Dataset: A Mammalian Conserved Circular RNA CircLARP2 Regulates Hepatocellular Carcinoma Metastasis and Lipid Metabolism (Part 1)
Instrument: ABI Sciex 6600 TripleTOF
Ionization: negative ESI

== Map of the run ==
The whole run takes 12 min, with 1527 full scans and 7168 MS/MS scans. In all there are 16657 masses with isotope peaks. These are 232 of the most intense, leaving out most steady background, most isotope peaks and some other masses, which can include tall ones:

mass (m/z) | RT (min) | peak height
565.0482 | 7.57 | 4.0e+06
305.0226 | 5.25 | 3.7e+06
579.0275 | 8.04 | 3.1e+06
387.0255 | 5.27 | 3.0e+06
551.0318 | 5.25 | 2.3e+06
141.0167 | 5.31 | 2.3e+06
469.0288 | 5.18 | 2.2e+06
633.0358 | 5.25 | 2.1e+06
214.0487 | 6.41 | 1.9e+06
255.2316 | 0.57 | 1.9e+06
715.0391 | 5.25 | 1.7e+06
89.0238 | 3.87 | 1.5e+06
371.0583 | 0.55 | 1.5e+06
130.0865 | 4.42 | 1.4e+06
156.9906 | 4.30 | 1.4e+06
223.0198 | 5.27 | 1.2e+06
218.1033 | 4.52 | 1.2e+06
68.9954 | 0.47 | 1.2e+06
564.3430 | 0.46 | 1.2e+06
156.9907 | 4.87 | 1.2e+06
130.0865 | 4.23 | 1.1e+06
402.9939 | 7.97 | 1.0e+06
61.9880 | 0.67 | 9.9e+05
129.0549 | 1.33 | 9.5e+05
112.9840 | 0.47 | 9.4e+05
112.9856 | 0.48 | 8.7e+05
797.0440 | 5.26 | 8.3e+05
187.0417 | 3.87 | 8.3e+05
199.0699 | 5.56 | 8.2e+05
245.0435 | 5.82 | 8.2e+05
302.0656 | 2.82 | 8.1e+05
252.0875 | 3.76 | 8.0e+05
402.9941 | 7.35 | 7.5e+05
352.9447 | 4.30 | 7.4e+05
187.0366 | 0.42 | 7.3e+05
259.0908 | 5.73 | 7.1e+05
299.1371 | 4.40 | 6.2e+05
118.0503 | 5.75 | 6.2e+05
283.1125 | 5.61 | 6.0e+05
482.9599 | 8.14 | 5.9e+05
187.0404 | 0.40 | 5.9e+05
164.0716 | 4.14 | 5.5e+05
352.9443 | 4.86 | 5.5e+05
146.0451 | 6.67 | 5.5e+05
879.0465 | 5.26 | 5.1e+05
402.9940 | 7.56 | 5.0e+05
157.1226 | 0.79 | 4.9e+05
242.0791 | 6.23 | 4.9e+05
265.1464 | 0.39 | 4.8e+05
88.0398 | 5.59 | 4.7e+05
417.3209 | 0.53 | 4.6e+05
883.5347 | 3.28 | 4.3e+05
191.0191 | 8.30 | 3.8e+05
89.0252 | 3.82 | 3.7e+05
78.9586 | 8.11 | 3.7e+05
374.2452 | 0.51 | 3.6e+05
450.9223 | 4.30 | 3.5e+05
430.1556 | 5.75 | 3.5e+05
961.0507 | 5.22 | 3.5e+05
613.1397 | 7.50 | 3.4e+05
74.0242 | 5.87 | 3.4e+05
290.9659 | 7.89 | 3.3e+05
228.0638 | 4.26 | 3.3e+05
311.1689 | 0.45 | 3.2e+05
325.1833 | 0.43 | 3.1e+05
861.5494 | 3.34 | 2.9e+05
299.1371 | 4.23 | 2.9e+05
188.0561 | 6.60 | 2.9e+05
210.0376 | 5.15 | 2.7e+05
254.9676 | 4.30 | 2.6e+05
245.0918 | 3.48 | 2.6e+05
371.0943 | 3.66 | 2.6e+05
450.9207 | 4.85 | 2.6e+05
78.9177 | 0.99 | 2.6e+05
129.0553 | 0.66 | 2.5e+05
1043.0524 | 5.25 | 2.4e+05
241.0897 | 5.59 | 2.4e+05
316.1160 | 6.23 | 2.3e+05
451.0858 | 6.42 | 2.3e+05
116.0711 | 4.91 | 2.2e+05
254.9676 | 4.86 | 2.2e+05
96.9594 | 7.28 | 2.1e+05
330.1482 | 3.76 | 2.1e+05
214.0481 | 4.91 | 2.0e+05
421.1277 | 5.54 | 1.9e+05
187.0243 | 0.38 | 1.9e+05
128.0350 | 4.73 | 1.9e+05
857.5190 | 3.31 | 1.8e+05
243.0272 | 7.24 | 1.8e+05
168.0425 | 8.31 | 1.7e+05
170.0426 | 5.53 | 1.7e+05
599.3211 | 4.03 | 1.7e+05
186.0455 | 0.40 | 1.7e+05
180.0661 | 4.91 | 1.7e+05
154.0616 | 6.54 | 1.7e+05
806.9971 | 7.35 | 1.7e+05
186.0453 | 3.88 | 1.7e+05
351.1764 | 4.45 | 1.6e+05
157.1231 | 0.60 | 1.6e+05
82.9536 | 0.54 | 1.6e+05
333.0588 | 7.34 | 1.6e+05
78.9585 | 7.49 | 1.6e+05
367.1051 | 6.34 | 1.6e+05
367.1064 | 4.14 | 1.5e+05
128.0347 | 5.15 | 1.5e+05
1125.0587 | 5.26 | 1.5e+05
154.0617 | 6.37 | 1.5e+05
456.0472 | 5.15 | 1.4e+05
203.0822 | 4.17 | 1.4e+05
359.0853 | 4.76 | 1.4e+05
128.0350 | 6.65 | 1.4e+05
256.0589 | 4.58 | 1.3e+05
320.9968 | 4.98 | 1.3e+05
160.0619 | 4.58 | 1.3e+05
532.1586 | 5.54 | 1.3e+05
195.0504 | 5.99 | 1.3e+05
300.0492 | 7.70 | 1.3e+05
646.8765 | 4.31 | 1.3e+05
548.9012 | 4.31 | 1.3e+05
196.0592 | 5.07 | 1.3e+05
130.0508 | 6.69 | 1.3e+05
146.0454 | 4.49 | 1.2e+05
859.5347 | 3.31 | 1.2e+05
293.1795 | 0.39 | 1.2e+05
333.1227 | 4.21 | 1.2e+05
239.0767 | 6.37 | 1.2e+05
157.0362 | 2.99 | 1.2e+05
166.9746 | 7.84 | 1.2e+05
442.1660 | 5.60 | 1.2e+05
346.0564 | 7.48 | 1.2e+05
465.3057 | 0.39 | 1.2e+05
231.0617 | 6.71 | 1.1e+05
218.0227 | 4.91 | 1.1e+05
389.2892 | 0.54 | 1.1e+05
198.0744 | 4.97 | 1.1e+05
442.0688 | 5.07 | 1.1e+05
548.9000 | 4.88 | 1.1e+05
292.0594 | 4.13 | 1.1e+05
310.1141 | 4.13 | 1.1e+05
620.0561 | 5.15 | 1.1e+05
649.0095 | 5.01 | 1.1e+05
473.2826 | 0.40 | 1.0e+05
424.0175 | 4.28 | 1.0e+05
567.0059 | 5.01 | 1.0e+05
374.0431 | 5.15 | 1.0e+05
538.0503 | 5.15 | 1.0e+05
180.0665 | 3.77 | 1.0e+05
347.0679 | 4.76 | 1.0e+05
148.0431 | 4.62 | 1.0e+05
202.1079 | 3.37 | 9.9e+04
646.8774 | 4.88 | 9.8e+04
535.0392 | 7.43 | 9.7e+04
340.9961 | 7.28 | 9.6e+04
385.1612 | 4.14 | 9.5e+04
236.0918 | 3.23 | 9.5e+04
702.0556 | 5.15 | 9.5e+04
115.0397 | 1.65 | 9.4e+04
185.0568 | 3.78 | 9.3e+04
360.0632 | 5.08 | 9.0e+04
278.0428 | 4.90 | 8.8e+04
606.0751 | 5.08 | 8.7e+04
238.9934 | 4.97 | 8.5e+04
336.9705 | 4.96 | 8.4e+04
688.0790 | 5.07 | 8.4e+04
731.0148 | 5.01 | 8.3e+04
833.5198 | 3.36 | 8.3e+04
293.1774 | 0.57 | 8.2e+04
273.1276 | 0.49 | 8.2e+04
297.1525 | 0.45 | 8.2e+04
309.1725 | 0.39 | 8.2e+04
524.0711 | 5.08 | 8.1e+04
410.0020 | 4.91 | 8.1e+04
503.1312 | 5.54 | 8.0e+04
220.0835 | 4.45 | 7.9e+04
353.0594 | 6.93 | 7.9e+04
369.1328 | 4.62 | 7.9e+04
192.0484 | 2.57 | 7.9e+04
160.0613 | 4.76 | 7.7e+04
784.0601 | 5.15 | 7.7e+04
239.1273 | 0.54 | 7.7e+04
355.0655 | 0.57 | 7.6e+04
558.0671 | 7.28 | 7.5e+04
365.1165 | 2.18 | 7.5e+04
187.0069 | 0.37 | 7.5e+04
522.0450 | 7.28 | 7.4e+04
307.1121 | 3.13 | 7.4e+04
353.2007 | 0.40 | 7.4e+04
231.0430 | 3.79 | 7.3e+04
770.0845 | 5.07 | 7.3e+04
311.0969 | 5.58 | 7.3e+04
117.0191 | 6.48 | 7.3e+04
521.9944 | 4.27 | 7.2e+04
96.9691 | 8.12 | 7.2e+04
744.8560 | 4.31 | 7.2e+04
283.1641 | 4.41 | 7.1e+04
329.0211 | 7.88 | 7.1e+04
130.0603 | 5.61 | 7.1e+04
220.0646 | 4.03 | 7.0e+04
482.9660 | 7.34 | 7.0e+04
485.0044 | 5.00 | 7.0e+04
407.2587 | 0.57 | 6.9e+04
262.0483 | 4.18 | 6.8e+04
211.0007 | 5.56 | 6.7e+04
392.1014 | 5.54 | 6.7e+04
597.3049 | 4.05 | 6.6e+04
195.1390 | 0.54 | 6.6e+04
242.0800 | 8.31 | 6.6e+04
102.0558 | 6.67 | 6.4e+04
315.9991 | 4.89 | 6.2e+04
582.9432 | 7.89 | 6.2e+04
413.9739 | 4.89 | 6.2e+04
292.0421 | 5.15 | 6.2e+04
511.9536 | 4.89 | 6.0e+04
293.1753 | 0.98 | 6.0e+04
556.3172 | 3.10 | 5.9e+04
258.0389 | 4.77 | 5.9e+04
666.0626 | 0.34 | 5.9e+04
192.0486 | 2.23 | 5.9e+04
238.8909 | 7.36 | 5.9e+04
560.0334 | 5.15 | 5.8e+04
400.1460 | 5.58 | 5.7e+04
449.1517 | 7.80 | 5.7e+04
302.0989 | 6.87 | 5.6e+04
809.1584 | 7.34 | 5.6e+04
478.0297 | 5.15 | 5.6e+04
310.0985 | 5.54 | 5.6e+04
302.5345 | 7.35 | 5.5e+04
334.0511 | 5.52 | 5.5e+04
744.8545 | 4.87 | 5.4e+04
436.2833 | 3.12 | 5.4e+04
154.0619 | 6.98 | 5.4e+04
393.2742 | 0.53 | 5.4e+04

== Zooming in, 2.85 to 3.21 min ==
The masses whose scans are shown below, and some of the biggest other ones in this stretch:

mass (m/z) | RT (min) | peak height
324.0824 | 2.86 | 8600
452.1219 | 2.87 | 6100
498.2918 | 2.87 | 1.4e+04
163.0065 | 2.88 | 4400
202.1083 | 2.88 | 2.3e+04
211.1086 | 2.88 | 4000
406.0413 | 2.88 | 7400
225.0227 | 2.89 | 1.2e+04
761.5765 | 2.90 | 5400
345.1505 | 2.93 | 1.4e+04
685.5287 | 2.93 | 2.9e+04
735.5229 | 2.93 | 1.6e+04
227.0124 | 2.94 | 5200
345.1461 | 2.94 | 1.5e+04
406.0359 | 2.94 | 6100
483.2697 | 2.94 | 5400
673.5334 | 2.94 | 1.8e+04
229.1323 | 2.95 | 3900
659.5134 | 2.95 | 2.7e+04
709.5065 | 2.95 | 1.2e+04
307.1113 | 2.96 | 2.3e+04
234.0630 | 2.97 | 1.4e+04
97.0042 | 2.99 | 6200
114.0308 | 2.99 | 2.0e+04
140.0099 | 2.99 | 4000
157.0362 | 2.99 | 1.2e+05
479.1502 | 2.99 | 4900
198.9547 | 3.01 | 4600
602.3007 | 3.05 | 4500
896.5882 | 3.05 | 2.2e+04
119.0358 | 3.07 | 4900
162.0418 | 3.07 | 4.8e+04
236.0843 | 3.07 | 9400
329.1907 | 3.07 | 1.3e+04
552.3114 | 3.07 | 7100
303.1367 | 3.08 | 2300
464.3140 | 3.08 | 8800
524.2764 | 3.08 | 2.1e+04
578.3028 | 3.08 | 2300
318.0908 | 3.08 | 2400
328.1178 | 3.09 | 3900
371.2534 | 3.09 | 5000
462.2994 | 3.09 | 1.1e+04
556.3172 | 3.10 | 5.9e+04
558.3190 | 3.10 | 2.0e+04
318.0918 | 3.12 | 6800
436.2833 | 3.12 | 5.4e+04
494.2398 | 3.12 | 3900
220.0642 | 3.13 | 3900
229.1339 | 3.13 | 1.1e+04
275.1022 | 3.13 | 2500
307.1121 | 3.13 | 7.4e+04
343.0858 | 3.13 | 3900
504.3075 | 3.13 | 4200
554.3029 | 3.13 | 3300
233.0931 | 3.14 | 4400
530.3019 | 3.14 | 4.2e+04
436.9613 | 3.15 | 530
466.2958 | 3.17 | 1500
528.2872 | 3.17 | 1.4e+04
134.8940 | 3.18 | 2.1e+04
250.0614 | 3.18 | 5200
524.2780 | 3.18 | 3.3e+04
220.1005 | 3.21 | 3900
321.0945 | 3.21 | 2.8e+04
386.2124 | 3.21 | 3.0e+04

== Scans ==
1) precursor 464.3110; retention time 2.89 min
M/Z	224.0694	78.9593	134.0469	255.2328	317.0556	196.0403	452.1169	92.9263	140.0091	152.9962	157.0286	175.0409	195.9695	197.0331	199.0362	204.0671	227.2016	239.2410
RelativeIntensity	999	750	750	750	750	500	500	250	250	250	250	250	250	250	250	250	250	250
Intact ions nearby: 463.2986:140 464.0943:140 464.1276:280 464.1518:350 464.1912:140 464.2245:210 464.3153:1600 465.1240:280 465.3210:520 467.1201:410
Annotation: Ion formula probably C23H47NO6P-. A better scan would help confirm this.

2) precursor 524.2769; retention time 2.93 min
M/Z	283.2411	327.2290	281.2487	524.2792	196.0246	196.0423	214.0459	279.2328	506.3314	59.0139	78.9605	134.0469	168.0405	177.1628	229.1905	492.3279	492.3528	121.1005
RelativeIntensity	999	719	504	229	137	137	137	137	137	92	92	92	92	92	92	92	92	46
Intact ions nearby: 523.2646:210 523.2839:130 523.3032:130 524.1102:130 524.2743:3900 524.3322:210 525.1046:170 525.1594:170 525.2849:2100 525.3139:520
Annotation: Lipid: LPE 22:6 (C27H44NO7P, [M-H]-).
Peak formulas, by exact mass: 59.0139 = C2H3O2-; 134.0469 = C4H8NO4-; 279.2328 = C18H31O2-; 281.2487 = C18H33O2-; 283.2411 = C21H31-; 327.2290 = C15H36O5P-; 524.2792 = precursor

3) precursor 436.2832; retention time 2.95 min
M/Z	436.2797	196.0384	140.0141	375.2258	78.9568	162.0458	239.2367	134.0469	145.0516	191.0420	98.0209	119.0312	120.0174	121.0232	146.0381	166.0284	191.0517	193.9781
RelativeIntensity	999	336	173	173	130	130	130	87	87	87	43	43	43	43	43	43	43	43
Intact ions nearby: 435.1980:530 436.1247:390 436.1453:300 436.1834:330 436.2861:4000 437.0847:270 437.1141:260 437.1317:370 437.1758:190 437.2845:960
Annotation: Ion formula probably C21H43NO6P-.

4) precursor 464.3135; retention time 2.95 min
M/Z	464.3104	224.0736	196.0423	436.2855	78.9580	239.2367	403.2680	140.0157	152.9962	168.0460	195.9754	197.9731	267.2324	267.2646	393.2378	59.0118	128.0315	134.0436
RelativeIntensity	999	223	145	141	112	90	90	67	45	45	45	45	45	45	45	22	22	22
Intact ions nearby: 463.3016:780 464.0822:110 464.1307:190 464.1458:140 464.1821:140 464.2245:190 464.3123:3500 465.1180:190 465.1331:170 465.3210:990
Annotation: Ion formula probably C23H47NO6P-. A better scan would help confirm this.

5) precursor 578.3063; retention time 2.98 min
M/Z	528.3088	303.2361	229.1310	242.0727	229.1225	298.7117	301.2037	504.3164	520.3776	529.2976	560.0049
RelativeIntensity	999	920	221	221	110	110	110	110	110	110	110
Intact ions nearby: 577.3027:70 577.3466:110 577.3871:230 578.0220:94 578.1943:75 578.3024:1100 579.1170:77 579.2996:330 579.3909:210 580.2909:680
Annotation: Ion formula probably C28H50ClNO7P-. Confidence 0.77. Likely class: Glycerophospholipids. A better scan would help confirm this.

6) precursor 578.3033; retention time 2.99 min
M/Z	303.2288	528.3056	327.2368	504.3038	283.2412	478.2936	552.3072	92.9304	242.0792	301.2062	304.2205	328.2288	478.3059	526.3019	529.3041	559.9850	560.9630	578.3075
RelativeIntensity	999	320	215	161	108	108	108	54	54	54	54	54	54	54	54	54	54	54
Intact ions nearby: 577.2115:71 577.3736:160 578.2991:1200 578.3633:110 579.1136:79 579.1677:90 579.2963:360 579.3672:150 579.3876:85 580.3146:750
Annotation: Ion formula probably C28H50ClNO7P-. A better scan would help confirm this. Some main peaks are unassigned, so the spectrum may be mixed.

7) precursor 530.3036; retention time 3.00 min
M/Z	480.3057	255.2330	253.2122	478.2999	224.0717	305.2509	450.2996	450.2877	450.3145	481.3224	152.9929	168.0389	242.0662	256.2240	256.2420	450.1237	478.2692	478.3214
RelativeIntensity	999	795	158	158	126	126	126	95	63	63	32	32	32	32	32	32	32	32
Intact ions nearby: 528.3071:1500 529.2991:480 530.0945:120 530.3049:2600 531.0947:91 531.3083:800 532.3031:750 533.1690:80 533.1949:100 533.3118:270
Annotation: A weak lead: LPC 16:0, C24H50NO7P, [M+Cl]-. Confidence 0.65.
Peak formulas, by exact mass: 255.2330 = C16H31O2-; 450.2877 = C23H46ClNO3P-

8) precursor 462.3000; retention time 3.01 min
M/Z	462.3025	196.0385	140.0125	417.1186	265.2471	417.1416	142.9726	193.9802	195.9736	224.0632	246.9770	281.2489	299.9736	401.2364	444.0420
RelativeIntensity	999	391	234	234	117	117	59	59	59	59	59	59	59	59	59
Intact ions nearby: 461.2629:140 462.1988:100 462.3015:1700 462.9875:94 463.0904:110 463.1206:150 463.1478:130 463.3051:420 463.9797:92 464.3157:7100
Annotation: A weak lead: LPE O-18:2, C23H46NO6P, [M-H]-.

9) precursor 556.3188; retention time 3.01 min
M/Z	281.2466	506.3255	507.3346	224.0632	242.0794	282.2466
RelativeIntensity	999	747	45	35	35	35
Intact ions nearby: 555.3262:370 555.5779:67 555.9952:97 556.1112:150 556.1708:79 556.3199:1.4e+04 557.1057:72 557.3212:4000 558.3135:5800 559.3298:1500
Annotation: A weak lead: LPC 18:1, C26H52NO7P, [M+Cl]-. Confidence 0.57.
Peak formulas, by exact mass: 281.2466 = C18H33O2-

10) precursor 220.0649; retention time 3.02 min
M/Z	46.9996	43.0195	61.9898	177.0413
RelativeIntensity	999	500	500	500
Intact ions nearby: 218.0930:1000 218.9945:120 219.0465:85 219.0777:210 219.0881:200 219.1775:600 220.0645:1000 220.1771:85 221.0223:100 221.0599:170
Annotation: Ion formula C8H14NO4S-; adduct and structure open. A better scan would help confirm this. Some main peaks are unassigned, so the spectrum may be mixed.

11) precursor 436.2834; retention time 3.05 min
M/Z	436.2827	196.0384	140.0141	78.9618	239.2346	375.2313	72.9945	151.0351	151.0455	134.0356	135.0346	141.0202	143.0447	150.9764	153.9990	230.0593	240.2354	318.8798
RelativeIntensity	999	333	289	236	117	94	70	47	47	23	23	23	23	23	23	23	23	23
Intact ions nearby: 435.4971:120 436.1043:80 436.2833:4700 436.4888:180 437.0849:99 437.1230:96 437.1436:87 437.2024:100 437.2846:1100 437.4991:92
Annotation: Ion formula probably C21H43NO6P-. A better scan would help confirm this.

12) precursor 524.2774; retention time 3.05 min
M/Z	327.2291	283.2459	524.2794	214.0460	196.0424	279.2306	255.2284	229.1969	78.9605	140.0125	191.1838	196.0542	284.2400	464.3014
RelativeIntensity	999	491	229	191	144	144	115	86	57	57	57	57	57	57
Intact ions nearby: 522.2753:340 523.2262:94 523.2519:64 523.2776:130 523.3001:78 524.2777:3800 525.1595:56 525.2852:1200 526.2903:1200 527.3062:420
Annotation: [M-H]- of LPE 22:6, C27H44NO7P (rule-based lipid annotation).
Peak formulas, by exact mass: 140.0125 = C2H7NO4P-; 229.1969 = C17H25-; 279.2306 = C18H31O2-; 284.2400 = C20H30N-; 327.2291 = C15H36O5P-; 524.2794 = precursor

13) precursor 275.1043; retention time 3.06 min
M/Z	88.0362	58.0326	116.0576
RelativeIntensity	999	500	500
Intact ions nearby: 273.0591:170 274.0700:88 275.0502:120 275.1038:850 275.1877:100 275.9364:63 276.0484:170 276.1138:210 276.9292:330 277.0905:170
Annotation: Ion formula probably C14H15N2O4-. Some main peaks are unassigned, so the spectrum may be mixed.

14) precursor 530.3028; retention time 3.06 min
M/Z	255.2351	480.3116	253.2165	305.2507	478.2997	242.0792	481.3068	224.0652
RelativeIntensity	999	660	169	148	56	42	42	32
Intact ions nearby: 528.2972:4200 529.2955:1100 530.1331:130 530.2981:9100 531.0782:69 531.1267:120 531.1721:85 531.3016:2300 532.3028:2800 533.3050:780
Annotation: Ion formula C24H50ClNO7P-; adduct and structure open.

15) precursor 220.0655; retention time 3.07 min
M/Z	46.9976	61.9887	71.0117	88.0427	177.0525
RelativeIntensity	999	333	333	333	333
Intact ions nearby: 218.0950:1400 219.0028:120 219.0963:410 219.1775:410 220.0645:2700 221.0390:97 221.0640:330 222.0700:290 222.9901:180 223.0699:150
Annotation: Ion formula C8H14NO4S-; adduct and structure open. A better scan would help confirm this. Some main peaks are unassigned, so the spectrum may be mixed.

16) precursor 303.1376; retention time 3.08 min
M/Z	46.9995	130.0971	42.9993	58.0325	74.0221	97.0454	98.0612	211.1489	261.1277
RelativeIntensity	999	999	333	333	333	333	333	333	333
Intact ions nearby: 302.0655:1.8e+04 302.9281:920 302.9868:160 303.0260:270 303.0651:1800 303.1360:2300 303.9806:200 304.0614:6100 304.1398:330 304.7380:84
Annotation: Ion formula C13H23N2O4S-; adduct and structure open. A better scan would help confirm this. The spectrum may be mixed.

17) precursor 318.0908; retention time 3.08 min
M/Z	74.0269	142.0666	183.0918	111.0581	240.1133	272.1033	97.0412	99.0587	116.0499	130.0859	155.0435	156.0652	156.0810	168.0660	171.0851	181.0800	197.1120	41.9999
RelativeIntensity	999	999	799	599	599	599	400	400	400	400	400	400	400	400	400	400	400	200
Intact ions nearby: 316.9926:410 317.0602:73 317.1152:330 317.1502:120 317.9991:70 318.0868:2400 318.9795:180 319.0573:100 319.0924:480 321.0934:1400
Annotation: Fragments with one fitting formula: 142.0666 C10H8N-, 97.0412 C4H5N2O-.

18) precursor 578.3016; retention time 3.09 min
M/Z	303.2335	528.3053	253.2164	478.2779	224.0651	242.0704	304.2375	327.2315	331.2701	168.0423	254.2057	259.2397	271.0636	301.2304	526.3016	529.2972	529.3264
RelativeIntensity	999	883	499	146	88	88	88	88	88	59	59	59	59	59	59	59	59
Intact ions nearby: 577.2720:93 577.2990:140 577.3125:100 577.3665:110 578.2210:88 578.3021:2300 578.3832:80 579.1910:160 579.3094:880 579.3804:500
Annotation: Ion formula probably C28H50ClNO7P-. Confidence 0.78. Likely class: Glycerophospholipids. A better scan would help confirm this.
Peak formulas, by exact mass: 242.0704 = C8H18ClNO3P-; 253.2164 = C16H29O2-; 303.2335 = C20H31O2-; 327.2315 = C15H36O5P-; 529.3264 = C28H50O7P-

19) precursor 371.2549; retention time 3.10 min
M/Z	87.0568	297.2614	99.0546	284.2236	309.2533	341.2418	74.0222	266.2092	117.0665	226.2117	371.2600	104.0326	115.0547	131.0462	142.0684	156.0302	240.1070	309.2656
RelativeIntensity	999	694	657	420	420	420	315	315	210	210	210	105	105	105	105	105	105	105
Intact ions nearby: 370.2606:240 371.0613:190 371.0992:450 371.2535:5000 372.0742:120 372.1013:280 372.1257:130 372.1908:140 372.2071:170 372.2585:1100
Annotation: C19H35N2O5-; most likely C19H36N2O5 as [M-H]-. No structure assigned. Confidence 0.94. Likely class: Carboxylic acids and derivatives.
Peak formulas, by exact mass: 87.0568 = C3H7N2O-; 115.0547 = C9H7-; 117.0665 = C4H9N2O2-; 131.0462 = C4H7N2O3-; 156.0302 = C6H6NO4-; 284.2236 = C16H30NO3-; 309.2533 = C18H33N2O2-; 341.2418 = C18H33N2O4-
Possible structures for C19H36N2O5 [M-H]- (probability): 0.53 CCCCCCCCCCCCCC(=O)NCC(=O)NC(CO)C(=O)O; 0.04 CC(C)CCCCCCCCCCC(=O)NCC(=O)NC(CO)C(=O)O (in silico); 0.43 none of these

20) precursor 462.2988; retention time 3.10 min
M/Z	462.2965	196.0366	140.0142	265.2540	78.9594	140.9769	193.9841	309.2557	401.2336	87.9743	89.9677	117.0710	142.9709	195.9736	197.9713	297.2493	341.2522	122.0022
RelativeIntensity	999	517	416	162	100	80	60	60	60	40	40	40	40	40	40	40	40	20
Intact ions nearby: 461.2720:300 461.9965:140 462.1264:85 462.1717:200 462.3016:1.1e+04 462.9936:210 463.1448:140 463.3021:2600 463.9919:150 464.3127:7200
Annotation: Ion formula probably C23H45NO6P-. Confidence 0.83.
Peak formulas, by exact mass: 78.9594 = O3P-; 117.0710 = C9H9-; 193.9841 = C4H5NO6P-; 196.0366 = C5H11NO5P-; 265.2540 = C18H33O-; 309.2557 = C16H38O3P-; 462.2965 = precursor

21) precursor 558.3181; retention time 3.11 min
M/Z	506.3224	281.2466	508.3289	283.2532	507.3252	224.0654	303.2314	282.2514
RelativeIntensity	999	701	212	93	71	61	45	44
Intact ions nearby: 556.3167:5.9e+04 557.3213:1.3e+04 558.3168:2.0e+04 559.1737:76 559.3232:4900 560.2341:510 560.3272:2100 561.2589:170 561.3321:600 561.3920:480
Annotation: A weak lead: LPC 18:1, C26H52NO7P, [M+Cl]-. What was isolated is the M+2 isotope of that ion. Confidence 0.51.

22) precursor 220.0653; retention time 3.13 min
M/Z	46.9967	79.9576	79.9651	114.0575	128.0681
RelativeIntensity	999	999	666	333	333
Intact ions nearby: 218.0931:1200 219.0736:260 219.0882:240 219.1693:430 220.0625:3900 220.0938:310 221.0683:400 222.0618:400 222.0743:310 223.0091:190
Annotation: [M-H]- of C8H15NO4S; best candidate, uncertain: N-lactoyl-Methionine, CSCCC(NC(=O)C(C)O)C(=O)O. Confidence 0.61. Likely class: Carboxylic acids and derivatives. A better scan would help confirm this.
Peak formulas, by exact mass: 46.9967 = CH3S-
Possible structures for C8H15NO4S [M-H]- (probability): 0.61 N-lactoyl-Methionine, CSCCC(NC(=O)C(C)O)C(=O)O; 0.39 none of these

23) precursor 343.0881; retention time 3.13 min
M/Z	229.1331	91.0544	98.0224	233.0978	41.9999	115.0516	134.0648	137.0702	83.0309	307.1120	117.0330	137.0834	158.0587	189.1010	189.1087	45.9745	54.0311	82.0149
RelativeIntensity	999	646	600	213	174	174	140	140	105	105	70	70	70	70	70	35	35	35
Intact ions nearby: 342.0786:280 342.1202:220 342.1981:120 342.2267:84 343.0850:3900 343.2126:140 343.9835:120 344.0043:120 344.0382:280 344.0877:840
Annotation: Ion formula probably C15H20ClN2O3S-. This ion alone may not settle the call. Confidence 0.79.
Peak formulas, by exact mass: 41.9999 = CNO-; 91.0544 = C7H7-; 115.0516 = C4H7N2O2-; 134.0648 = C5H12NOS-; 229.1331 = C14H17N2O-; 307.1120 = C15H19N2O3S-

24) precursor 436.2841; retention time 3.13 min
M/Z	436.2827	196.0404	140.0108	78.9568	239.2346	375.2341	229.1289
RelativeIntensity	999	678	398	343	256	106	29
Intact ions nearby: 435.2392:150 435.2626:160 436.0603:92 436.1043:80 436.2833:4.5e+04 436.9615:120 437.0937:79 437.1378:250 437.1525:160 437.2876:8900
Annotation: Ion formula probably C21H43NO6P-. A better scan would help confirm this.

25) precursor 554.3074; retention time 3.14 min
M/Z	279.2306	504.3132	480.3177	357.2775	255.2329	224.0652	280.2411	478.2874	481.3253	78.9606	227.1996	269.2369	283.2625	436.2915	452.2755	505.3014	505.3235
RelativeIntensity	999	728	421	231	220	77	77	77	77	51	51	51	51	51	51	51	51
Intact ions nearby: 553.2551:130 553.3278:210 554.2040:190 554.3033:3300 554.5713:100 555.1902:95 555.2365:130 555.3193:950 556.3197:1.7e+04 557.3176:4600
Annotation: C29H47NO7P-; most likely C29H48NO7P as [M-H]-. No structure assigned. Confidence 0.82. Likely class: Glycerophospholipids. What was isolated is the M+2 isotope of that ion.

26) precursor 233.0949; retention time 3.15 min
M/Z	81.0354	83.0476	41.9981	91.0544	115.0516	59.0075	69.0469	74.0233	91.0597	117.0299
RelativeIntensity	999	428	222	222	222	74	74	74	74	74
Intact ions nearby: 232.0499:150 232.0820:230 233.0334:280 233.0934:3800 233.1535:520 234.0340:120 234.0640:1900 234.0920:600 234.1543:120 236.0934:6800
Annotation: Fragments with one fitting formula: 81.0354 C5H5O-, 74.0233 C2H4NO2-, 69.0469 C3H5N2-.

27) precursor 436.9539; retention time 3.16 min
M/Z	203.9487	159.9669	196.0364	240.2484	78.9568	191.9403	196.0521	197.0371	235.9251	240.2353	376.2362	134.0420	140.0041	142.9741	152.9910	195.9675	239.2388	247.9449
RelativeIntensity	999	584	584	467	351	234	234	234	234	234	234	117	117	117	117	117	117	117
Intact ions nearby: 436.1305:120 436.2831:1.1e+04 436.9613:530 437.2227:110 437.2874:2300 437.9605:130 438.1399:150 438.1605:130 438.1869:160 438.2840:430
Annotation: Likely inorganic or metal-containing ion. A better scan would help confirm this. Confidence 0.77.

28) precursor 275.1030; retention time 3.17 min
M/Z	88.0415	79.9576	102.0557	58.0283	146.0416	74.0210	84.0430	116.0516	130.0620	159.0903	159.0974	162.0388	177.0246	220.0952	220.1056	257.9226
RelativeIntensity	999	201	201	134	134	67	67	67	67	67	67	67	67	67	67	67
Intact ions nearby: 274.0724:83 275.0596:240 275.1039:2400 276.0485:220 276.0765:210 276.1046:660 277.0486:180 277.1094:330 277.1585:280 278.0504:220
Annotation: Ion formula probably C14H15N2O4-. Confidence 0.51.
Peak formulas, by exact mass: 88.0415 = C3H6NO2-; 102.0557 = C4H8NO2-; 116.0516 = C8H6N-
Possible structures for C14H16N2O4 [M-H]- (probability): 0.34 3-(1H-indol-3-yl)-2-[(2-methoxyacetyl)amino]propanoic acid, COCC(=O)NC(Cc1c[nH]c2ccccc12)C(=O)O; 0.66 none of these

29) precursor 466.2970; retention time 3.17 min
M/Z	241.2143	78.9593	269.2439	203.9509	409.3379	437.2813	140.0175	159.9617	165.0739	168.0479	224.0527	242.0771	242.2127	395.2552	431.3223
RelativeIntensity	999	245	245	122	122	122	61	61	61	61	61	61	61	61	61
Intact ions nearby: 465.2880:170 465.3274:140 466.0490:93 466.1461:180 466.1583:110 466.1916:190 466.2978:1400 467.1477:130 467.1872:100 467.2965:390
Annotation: Ion formula C22H45NO7P-; adduct and structure open. A better scan would help confirm this.

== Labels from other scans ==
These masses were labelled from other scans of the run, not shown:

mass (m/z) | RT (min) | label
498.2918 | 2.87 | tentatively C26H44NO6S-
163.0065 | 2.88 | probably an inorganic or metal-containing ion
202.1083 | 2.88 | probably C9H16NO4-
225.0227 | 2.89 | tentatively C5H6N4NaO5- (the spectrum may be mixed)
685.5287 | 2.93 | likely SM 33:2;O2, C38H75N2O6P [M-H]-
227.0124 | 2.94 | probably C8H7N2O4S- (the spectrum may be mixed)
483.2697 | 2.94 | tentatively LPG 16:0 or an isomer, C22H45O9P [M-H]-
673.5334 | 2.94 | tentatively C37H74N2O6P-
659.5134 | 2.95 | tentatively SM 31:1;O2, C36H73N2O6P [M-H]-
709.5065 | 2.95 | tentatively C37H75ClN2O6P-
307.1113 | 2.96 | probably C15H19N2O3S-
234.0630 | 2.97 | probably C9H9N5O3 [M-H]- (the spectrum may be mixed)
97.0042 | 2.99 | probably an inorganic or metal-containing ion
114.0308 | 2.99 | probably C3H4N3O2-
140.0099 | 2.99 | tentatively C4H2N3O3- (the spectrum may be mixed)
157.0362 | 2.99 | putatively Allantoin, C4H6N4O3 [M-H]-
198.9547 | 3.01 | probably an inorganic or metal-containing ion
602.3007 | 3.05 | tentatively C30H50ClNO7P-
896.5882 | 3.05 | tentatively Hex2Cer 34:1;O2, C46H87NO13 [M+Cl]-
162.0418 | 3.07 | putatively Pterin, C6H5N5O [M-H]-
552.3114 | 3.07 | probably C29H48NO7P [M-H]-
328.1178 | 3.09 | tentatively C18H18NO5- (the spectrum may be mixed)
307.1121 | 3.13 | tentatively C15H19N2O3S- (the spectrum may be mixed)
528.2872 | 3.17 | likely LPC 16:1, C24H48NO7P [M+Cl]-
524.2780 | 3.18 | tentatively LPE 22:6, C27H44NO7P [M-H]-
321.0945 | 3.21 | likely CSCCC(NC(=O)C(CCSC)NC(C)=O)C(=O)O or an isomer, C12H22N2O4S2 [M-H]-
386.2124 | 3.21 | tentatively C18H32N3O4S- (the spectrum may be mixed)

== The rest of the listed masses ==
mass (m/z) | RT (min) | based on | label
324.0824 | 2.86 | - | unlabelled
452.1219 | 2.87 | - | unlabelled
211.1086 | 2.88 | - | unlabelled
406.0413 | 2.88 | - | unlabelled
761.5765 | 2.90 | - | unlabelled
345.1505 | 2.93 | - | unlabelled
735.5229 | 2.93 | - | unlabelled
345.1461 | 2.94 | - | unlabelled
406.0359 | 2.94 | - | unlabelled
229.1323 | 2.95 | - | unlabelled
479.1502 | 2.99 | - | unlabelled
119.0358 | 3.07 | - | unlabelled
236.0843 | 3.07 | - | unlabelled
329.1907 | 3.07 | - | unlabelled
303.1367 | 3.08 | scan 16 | probably C13H23N2O4S- (the spectrum may be mixed)
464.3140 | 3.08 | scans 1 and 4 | tentatively C23H47NO6P-
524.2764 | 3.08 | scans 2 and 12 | LPE 22:6, C27H44NO7P [M-H]-
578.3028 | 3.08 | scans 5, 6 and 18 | tentatively C28H50ClNO7P-
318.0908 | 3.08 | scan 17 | unlabelled
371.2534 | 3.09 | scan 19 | probably C19H36N2O5 [M-H]-
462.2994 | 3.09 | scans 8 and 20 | tentatively LPE O-18:2, C23H46NO6P [M-H]-
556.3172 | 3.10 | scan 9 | tentatively LPC 18:1, C26H52NO7P [M+Cl]-
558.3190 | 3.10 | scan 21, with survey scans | probably an isotope peak of 556.3172
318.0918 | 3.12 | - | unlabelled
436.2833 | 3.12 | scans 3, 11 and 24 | tentatively C21H43NO6P-
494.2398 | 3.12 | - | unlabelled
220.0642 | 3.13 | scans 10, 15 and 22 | tentatively N-lactoyl-Methionine, C8H15NO4S [M-H]-
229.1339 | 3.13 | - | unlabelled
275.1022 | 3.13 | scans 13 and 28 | tentatively C14H15N2O4- (the spectrum may be mixed)
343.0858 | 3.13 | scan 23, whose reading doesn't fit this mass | unlabelled
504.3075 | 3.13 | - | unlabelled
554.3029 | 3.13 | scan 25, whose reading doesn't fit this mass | unlabelled
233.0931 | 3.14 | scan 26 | unlabelled
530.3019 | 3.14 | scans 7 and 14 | tentatively LPC 16:0, C24H50NO7P [M+Cl]-
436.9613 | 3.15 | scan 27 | probably an inorganic or metal-containing ion
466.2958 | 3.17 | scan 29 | probably C22H45NO7P-
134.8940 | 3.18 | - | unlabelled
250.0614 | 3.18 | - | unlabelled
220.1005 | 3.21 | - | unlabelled